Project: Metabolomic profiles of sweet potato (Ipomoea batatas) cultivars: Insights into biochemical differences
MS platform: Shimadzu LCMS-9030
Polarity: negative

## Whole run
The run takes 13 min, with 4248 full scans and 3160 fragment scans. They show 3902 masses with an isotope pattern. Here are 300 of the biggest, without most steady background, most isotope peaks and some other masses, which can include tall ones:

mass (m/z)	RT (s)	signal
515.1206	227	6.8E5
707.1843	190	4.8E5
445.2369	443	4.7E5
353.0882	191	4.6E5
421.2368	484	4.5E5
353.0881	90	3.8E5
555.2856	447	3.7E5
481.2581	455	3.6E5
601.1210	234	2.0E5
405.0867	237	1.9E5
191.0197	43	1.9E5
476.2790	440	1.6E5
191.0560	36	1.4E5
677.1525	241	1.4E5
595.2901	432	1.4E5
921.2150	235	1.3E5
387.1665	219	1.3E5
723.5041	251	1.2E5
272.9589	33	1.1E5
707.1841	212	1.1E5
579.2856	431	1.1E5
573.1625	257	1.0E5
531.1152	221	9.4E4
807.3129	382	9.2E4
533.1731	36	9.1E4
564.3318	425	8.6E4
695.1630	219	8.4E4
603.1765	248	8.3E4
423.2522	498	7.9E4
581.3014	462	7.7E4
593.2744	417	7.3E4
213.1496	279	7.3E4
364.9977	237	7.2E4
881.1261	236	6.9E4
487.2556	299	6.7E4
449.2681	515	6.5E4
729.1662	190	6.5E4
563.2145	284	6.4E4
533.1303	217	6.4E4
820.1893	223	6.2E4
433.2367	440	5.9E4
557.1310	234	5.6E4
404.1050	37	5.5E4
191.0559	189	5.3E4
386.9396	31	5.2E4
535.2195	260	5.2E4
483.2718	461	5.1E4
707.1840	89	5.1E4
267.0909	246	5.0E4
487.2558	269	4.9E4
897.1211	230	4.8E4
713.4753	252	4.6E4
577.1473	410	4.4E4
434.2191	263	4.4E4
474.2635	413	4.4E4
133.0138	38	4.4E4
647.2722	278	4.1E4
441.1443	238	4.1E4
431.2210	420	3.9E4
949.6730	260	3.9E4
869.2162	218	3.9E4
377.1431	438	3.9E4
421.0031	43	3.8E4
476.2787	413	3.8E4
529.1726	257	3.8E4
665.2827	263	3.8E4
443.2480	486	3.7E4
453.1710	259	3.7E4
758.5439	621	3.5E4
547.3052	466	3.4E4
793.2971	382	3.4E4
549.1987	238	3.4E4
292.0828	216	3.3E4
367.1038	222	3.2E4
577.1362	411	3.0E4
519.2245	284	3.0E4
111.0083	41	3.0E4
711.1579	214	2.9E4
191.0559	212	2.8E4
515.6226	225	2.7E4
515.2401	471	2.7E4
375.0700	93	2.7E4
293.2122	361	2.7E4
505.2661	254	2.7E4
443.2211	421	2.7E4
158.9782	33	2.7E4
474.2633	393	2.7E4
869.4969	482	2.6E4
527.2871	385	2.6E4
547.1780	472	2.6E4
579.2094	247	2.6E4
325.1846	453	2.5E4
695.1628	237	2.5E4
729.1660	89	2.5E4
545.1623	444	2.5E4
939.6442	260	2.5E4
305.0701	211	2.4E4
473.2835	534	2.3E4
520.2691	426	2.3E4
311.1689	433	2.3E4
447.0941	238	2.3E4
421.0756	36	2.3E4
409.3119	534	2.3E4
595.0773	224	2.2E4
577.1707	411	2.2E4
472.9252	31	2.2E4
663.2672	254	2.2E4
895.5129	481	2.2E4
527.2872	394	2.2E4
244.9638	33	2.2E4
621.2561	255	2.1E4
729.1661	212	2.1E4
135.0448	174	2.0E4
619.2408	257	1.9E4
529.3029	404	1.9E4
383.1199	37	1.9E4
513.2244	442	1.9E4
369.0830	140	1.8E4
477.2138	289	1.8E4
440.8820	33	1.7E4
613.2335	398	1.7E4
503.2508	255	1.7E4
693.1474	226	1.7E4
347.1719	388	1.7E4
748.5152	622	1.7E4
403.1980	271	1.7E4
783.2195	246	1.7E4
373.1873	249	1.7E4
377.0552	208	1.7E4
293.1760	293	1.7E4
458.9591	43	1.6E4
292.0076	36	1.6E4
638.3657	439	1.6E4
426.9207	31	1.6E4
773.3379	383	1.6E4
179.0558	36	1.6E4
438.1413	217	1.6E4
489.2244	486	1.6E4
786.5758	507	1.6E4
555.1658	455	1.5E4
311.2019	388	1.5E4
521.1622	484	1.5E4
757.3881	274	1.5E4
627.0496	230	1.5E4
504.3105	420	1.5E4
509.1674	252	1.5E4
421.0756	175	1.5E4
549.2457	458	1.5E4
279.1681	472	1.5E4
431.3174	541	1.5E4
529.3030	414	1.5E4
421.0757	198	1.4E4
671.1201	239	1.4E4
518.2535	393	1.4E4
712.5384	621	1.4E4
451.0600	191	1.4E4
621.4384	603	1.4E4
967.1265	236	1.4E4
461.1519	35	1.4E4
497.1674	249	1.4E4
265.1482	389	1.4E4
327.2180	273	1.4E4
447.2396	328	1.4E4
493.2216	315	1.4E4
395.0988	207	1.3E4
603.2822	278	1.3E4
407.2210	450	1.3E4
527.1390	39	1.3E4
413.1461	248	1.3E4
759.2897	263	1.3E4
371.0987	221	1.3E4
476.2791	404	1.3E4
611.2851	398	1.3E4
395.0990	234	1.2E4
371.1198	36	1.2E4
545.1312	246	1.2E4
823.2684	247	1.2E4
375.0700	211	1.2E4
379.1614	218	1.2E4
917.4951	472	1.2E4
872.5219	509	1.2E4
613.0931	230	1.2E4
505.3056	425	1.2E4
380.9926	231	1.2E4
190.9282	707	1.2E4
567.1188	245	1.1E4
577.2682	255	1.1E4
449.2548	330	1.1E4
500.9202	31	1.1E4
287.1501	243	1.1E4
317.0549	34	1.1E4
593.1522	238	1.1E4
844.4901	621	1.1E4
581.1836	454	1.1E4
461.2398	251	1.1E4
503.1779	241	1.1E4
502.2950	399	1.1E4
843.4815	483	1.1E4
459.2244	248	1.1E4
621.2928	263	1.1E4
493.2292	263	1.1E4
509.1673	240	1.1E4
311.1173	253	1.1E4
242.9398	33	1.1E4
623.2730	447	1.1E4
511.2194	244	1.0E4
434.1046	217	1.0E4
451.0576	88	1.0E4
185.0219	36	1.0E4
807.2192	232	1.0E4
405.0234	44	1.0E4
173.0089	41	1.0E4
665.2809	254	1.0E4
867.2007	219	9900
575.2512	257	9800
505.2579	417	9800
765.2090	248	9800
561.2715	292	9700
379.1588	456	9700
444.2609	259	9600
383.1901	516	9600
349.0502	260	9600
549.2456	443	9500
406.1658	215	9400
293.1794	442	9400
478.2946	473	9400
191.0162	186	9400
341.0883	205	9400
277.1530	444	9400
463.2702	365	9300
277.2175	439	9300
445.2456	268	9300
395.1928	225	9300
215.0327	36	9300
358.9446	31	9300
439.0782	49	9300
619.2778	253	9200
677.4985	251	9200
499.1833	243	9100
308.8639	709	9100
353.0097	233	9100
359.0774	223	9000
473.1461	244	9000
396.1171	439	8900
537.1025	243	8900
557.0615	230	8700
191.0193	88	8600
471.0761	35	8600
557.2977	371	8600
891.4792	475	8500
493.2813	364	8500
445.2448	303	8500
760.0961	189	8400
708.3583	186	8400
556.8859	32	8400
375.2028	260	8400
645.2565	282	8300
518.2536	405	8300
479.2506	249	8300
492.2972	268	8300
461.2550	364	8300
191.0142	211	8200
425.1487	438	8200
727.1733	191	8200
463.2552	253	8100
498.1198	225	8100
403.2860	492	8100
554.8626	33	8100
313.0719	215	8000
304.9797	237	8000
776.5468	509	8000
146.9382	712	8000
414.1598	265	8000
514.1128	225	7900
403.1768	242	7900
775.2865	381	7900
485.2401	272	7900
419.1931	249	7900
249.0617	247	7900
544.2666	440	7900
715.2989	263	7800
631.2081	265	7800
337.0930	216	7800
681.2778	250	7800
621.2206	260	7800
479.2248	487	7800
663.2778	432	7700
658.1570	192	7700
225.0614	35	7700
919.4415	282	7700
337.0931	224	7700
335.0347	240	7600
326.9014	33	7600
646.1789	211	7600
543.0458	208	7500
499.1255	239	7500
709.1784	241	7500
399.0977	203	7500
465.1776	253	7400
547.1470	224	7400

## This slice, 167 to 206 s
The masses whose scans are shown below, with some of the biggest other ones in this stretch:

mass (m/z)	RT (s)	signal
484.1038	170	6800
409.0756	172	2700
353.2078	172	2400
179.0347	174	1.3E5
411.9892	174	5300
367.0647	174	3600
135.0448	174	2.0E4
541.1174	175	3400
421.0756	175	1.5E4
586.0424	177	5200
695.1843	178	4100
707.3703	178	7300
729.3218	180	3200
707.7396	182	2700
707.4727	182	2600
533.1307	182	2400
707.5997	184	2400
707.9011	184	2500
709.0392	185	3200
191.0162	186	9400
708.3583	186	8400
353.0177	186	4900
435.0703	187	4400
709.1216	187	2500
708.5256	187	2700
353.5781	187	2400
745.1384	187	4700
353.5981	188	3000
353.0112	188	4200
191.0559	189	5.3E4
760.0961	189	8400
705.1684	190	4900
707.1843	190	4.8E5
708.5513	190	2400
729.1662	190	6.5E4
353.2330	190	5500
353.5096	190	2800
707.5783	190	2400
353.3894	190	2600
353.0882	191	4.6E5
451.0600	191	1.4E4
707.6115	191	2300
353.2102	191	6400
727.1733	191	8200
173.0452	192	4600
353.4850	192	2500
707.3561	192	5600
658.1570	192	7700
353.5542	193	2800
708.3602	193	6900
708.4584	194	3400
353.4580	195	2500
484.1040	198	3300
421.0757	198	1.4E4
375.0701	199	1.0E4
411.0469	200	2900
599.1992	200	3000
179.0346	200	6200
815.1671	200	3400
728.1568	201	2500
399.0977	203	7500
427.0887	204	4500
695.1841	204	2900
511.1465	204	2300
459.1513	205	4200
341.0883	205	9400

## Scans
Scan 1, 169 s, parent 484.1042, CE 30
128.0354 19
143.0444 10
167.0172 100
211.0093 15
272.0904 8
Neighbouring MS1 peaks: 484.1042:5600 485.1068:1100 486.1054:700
C19H22N3O10S-; most likely C19H23N3O10S as [M-H]-. No structure assigned. (p = 0.98). Likely class: Carboxylic acids and derivatives.
Peak formulas, by exact mass: 128.0354 C5H6NO3-; 167.0172 C8H7O2S-; 211.0093 C5H7O9-

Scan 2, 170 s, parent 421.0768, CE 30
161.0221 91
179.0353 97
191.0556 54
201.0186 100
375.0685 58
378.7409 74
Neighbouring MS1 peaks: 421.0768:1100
Tentative composition C17H18NaO11-. This ion alone may not settle the call. (p = 0.66).
Peak formulas, by exact mass: 161.0221 C7H6NaO3-; 179.0353 C9H7O4-; 191.0556 C7H11O6-; 375.0685 C16H16NaO9- (loss of CH2O2)

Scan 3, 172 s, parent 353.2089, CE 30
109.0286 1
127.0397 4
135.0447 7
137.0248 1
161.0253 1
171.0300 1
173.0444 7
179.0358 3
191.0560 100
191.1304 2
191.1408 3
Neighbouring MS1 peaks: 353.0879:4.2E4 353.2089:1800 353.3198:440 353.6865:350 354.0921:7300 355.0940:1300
Tentative formulas, best first: C16H34O6P- 0.33. The spectrum may be mixed.

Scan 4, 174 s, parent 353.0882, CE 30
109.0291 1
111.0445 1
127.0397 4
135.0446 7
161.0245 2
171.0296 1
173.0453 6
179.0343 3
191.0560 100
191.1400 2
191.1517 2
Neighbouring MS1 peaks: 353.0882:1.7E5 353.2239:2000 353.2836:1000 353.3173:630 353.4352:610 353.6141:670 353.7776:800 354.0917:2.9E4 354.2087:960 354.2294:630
C16H18O9, seen as [M-H]-. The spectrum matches Chlorogenic Acid, C1(OC(=O)C=Cc2ccc(O)c(O)c2)CC(O)(C(=O)O)CC(O)C1O (MSI level 2). Ambiguous: 1-Caffeoylquinic acid (O=C(C=Cc1ccc(O)c(O)c1)OC1(C(=O)O)CC(O)C(O)C(O)C1) fits too. Belongs to Organooxygen compounds.
Peak formulas, by exact mass: 109.0291 C6H5O2-; 111.0445 C6H7O2-; 127.0397 C6H7O3-; 135.0446 C8H7O2-; 161.0245 C9H5O3- (loss of C7H12O6); 171.0296 C7H7O5- (loss of C9H10O4); 173.0453 C7H9O5- (loss of C9H8O4); 191.0560 C7H11O6- (loss of C9H6O3)

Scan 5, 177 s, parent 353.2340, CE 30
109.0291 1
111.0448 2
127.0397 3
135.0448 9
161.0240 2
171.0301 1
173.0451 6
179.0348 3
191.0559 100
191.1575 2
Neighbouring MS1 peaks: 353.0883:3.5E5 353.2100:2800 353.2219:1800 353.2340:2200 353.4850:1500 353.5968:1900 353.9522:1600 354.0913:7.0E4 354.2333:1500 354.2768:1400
Composition C20H33O5-; not identified further. Some main peaks are unassigned, so the spectrum may be mixed. The spectrum may be mixed.

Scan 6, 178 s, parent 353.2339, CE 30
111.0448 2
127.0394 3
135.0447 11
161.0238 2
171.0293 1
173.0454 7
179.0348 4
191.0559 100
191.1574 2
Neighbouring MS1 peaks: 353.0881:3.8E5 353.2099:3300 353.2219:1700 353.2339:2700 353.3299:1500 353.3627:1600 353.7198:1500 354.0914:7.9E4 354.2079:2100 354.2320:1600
Composition C20H33O5-; not identified further. Some main peaks are unassigned, so the spectrum may be mixed. The spectrum may be mixed.

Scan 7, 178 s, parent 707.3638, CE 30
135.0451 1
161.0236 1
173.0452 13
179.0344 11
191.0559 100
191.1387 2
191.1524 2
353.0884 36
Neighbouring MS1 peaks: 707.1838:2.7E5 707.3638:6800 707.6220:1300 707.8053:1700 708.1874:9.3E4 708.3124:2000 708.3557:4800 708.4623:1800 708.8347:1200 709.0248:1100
Tentative formulas, best first: C37H55O13- 0.36. The spectrum may be mixed.

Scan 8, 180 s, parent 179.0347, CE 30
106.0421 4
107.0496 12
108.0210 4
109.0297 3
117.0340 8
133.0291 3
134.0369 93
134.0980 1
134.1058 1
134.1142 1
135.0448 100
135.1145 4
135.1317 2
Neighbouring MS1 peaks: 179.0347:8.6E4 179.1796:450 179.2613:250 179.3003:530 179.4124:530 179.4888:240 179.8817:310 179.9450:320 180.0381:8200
C9H8O4, seen as [M-H]-. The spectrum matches Caffeic acid, O=C(O)C=Cc1ccc(O)c(O)c1 (MSI level 2). Belongs to Cinnamic acids and derivatives.
Peak formulas, by exact mass: 107.0496 C7H7O- (loss of C2O3); 109.0297 C6H5O2- (*c1ccc(O)c(O)c1); 117.0340 C8H5O- (loss of CH2O3); 133.0291 C8H5O2- (loss of CH2O2); 134.0369 C8H6O2-•; 135.0448 C8H7O2- (loss of CO2)

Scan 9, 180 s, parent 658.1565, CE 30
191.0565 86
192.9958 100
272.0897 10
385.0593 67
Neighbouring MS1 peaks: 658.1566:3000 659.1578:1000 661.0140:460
Tentative composition C26H32N3O15S-. (p = 0.66).
Peak formulas, by exact mass: 191.0565 C7H11O6-; 192.9958 C9H5O3S-; 385.0593 C16H17O9S-
Ranked candidates for C26H33N3O15S [M-H]-: NC(CCC(=O)NC(CSc1cc(C=CC(=O)OC2CC(O)(C(=O)O)CC(O)C2O)cc(O)c1O)C(=O)NCC(=O)O)C(=O)O (in silico): 0.10; NC(CCC(=O)NC(CSc1c(C=CC(=O)OC2CC(O)(C(=O)O)CC(O)C2O)ccc(O)c1O)C(=O)NCC(=O)O)C(=O)O (in silico): 0.06; none of these: 0.84

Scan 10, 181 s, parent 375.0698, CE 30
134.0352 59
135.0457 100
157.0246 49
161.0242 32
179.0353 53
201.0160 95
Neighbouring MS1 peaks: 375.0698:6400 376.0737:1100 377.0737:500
[M+Na-2H]- of C16H18O9, probably Chlorogenic Acid, O=C(C=Cc1ccc(O)c(O)c1)OC1CC(O)(C(=O)O)CC(O)C1O. (p = 0.80). Likely class: Cinnamic acids and derivatives. This ion alone may not settle the call.
Peak formulas, by exact mass: 135.0457 C8H7O2- (*C=Cc1ccc(O)c(O)c1); 161.0242 C9H5O3- (*C(=O)C=Cc1ccc(O)c(O)c1); 179.0353 C9H7O4- caffeate; 201.0160 C9H6NaO4- (loss of C7H10O5)

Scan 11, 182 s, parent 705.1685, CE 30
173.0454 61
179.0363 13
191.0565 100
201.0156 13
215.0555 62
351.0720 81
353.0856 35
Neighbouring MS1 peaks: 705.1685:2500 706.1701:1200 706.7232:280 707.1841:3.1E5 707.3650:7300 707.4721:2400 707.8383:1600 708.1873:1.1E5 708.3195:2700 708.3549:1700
Composition C32H33O18-; not identified further. (p = 0.98). Likely class: Organooxygen compounds.
Peak formulas, by exact mass: 173.0454 C7H9O5-; 191.0565 C7H11O6-; 215.0555 C9H11O6-; 351.0720 C16H15O9-; 353.0856 C16H17O9-

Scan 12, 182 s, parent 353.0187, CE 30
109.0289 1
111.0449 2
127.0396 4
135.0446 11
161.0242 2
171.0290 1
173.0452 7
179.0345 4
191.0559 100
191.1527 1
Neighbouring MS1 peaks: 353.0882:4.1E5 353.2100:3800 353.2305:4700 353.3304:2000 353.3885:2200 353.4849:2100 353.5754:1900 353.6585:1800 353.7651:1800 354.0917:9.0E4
Tentative formulas, best first: C11H13O11S- 0.21; C11H15O9P2- 0.15. The spectrum may be mixed.

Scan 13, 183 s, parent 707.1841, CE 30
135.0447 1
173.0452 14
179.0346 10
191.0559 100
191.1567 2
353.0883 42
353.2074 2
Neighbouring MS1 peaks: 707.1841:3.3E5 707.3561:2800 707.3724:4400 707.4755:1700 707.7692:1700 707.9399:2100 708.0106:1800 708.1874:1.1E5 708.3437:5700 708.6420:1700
Comes out with scan 4, and the two masses fit one molecule, C16H18O9, as [M-H]- there and [2M-H]- here. The ion is then C32H35O18-.
Peak formulas, by exact mass: 173.0452 C7H9O5-; 179.0346 C9H7O4-; 191.0559 C7H11O6-; 353.0883 C16H17O9-

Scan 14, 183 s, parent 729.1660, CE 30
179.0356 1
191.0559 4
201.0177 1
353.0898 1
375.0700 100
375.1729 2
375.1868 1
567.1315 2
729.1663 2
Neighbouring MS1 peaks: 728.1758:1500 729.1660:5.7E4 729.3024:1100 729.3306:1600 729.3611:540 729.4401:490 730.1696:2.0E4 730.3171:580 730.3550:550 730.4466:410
Comes out with scan 4, and together they fit one molecule, C16H18O9, as [M-H]- there and [2M+Na-2H]- here. So this ion is probably C32H34NaO18-.

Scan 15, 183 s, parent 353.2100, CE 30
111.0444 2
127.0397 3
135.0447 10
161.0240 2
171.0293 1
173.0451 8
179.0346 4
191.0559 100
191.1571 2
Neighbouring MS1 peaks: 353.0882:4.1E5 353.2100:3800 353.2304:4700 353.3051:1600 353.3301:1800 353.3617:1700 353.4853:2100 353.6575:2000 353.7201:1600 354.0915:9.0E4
Tentative formulas, best first: C16H34O6P- 0.87. If right, neutral C16H35O6P, [M-H]-. The spectrum may be mixed.

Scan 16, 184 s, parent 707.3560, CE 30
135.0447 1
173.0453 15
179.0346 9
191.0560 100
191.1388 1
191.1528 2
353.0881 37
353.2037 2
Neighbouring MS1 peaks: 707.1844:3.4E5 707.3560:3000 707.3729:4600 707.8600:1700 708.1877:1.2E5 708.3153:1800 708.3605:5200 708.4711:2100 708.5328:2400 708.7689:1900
Unassigned. The spectrum may be mixed.

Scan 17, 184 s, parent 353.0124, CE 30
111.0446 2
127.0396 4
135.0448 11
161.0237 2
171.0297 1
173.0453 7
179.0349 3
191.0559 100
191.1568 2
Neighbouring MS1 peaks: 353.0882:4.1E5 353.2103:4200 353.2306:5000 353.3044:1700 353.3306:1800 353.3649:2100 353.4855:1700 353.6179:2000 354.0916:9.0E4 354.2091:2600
Reads as multiply charged ion. This ion alone may not settle the call. (p = 0.90) The spectrum may be mixed.

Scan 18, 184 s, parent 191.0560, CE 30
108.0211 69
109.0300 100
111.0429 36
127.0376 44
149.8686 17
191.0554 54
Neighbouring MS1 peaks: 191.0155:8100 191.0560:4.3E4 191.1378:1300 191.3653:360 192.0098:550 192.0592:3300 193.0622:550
Comes out with scan 4, whose fragments include this mass, so it may be a piece formed before the scan. From this scan alone: Composition C7H11O6-; not identified further. May be an in-source fragment. (p = 0.97).
Peak formulas, by exact mass: 108.0211 C6H4O2-•; 109.0300 C6H5O2-; 191.0554 C7H11O6- precursor

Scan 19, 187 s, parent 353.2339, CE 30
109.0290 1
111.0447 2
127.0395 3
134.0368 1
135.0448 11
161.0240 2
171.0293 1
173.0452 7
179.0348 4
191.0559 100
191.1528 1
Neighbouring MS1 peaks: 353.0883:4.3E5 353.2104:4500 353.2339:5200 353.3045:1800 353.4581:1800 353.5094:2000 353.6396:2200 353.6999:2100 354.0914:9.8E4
Composition C20H33O5-; not identified further. Some main peaks are unassigned, so the spectrum may be mixed. The spectrum may be mixed.

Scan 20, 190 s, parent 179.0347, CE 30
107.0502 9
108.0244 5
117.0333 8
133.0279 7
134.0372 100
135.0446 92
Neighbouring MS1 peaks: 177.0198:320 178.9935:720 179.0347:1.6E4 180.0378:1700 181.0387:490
Neutral formula C9H8O4 ([M-H]-); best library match Caffeic acid, SMILES O=C(O)C=Cc1ccc(O)c(O)c1. Belongs to Phenylpropanoids and polyketides / Cinnamic acids and derivatives.
Peak formulas, by exact mass: 107.0502 C7H7O- (loss of C2O3); 134.0372 C8H6O2-•; 135.0446 C8H7O2- (loss of CO2)

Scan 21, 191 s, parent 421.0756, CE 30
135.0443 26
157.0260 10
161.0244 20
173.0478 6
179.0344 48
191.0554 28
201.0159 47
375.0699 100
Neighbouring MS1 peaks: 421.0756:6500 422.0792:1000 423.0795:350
Elutes with scan 10, and the two masses fit one molecule, C16H18O9, as [M+Na-2H]- there and [M-H+HCOONa]- here. That would make the ion C17H18NaO11-.
Peak formulas, by exact mass: 135.0443 C8H7O2-; 157.0260 C8H6NaO2-; 161.0244 C9H5O3-; 179.0344 C9H7O4-; 191.0554 C7H11O6-; 201.0159 C9H6NaO4-; 375.0699 C16H16NaO9- (loss of CH2O2)

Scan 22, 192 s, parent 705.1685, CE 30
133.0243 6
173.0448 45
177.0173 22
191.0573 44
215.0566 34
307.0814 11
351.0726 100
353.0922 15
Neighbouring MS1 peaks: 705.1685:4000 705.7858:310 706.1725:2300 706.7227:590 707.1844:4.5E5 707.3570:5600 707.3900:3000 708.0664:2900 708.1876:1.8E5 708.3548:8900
Composition C32H33O18-; not identified further. (p = 0.98). Likely class: Organooxygen compounds.
Peak formulas, by exact mass: 173.0448 C7H9O5-; 215.0566 C9H11O6-; 307.0814 C15H15O7-; 351.0726 C16H15O9-; 353.0922 C9H21O14-

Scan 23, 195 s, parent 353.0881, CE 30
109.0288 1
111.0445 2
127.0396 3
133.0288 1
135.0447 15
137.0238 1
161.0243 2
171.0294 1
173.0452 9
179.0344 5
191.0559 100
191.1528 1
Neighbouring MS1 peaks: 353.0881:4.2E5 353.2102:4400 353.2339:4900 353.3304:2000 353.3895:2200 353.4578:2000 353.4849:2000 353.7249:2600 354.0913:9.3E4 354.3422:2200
Neutral formula C16H18O9 ([M-H]-); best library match Chlorogenic Acid, SMILES O=C(C=Cc1ccc(O)c(O)c1)OC1CC(O)(C(=O)O)CC(O)C1O. Belongs to Organooxygen compounds.
Peak formulas, by exact mass: 109.0288 C6H5O2- (*c1ccc(O)c(O)c1); 111.0445 C6H7O2-; 127.0396 C6H7O3-; 133.0288 C8H5O2- (*C=Cc1ccc(O)c(O)c1); 135.0447 C8H7O2- (*C=Cc1ccc(O)c(O)c1); 161.0243 C9H5O3- (*C(=O)C=Cc1ccc(O)c(O)c1); 171.0294 C7H7O5- (loss of C9H10O4); 173.0452 C7H9O5- (*C1CC(O)(C(=O)O)CC(O)C1O); 191.0559 C7H11O6- quinate

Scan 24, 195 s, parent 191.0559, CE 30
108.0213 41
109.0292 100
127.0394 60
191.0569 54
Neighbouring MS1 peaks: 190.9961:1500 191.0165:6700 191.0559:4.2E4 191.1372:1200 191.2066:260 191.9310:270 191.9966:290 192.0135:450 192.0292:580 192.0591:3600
This mass peaks at the same time as that of scan 4, which has this ion among its fragments, so it may be a piece formed before the scan. From this scan alone: Composition C7H11O6-; not identified further. May be an in-source fragment. (p = 0.97).
Peak formulas, by exact mass: 108.0213 C6H4O2-•; 109.0292 C6H5O2-; 127.0394 C6H7O3- (loss of CH2O2 + H2O); 191.0569 C7H11O6- precursor

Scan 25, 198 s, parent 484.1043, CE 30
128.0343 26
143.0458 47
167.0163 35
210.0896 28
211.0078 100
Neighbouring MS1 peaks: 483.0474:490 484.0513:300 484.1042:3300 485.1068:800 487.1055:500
C19H22N3O10S-; most likely C19H23N3O10S as [M-H]-. No structure assigned. (p = 0.97). Likely class: Carboxylic acids and derivatives.
Peak formulas, by exact mass: 128.0343 C5H6NO3-; 143.0458 C5H7N2O3-; 167.0163 C8H7O2S-; 210.0896 C11H14O4-•

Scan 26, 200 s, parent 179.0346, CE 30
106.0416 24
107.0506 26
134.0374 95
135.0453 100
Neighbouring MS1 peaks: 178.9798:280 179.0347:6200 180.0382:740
Composition C9H7O4-; not identified further. May be an in-source fragment. (p = 0.91).
Peak formulas, by exact mass: 106.0416 C7H6O-•; 107.0506 C7H7O- (loss of C2O3); 134.0374 C8H6O2-•; 135.0453 C8H7O2- (loss of CO2)

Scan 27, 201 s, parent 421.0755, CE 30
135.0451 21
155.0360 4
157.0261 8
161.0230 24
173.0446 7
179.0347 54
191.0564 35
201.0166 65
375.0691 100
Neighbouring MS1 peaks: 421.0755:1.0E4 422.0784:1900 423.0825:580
This mass peaks at the same time as that of scan 10, and together they fit one molecule, C16H18O9, as [M+Na-2H]- there and [M-H+HCOONa]- here. So this ion is probably C17H18NaO11-.
Peak formulas, by exact mass: 135.0451 C8H7O2-; 157.0261 C8H6NaO2-; 173.0446 C7H9O5-; 179.0347 C9H7O4-; 191.0564 C7H11O6-; 201.0166 C9H6NaO4-; 375.0691 C16H16NaO9- (loss of CH2O2)

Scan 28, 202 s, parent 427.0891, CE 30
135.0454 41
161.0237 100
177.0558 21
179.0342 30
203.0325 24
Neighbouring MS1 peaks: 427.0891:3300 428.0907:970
C18H19O12-; most likely C18H20O12 as [M-H]-. No structure assigned. (p = 0.97). Likely class: Cinnamic acids and derivatives.
Peak formulas, by exact mass: 135.0454 C8H7O2-; 161.0237 C9H5O3-; 177.0558 C10H9O3-; 179.0342 C9H7O4-
Ranked candidates for C18H20O12 [M-H]-: O=C(O)CC(=O)OCC1OC(OC(=O)C=Cc2ccc(O)c(O)c2)C(O)C(O)C1O (in silico): 0.15; none of these: 0.85

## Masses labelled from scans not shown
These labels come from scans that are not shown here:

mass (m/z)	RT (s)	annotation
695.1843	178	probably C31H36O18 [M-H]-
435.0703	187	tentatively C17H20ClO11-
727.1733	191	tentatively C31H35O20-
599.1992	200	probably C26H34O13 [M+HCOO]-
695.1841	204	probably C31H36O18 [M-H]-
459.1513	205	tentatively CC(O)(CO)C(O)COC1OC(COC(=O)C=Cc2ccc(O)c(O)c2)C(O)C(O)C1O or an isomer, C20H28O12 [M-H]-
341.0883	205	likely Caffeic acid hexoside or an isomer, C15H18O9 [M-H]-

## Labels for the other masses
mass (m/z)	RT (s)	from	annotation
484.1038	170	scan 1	probably C19H23N3O10S [M-H]-
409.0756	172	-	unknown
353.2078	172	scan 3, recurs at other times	unknown (perhaps background, or a peak's tail)
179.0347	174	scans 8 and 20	putatively Caffeic acid, C9H8O4 [M-H]-
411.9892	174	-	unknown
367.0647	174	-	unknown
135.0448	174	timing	probably an in-source fragment of the molecule that gives 179.0347 (putatively Caffeic acid)
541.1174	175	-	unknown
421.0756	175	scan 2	tentatively C17H18NaO11-
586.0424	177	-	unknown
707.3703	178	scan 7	unknown
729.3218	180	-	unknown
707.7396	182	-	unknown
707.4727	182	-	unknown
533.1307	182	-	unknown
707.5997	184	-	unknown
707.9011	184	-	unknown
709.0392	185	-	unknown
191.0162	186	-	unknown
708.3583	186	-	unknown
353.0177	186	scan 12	unknown
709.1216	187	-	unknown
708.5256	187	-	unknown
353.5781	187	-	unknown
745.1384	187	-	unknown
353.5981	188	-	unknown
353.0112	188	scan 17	probably a multiply charged ion
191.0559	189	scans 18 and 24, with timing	C7H11O6-, probably an in-source fragment of the molecule that gives 353.0882 (putatively Chlorogenic Acid or an isomer)
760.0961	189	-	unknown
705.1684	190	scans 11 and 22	C32H33O18-
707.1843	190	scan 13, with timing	probably [2M-H]- of the molecule that gives 353.0882 (putatively Chlorogenic Acid or an isomer)
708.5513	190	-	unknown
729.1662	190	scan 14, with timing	probably [2M+Na-2H]- of the molecule that gives 353.0882 (putatively Chlorogenic Acid or an isomer)
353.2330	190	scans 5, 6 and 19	probably C20H33O5- (the spectrum may be mixed)
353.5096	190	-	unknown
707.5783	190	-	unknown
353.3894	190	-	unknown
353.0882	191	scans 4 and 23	putatively Chlorogenic Acid or an isomer, C16H18O9 [M-H]-
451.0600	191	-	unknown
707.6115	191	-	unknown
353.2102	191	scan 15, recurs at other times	unknown (perhaps background, or a peak's tail)
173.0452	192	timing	probably an in-source fragment of the molecule that gives 705.1684 (C32H33O18-)
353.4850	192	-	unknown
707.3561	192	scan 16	unknown
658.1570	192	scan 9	tentatively C26H32N3O15S-
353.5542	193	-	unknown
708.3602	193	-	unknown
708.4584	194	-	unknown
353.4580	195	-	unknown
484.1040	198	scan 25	probably C19H23N3O10S [M-H]-
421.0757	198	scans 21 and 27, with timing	probably [M-H+HCOONa]- of the molecule that gives 375.0701 (likely Chlorogenic Acid)
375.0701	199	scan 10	likely Chlorogenic Acid, C16H18O9 [M+Na-2H]-
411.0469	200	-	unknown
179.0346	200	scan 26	C9H7O4-
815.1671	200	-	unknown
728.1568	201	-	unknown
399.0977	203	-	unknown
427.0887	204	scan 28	probably C18H20O12 [M-H]-
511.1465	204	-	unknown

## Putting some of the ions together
- At 174 s, 2 masses probably come from one molecule, putatively Caffeic acid (C9H8O4): 179.0347 [M-H]- and 135.0448 fragment.
- At 191 s, 4 masses probably come from one molecule, putatively Chlorogenic Acid or an isomer (C16H18O9): 353.0882 [M-H]-, 707.1843 [2M-H]-, 729.1662 [2M+Na-2H]- and 191.0559 fragment.
- At 199 s, 2 masses probably come from one molecule, likely Chlorogenic Acid (C16H18O9): 375.0701 [M+Na-2H]- and 421.0757 [M-H+HCOONa]-.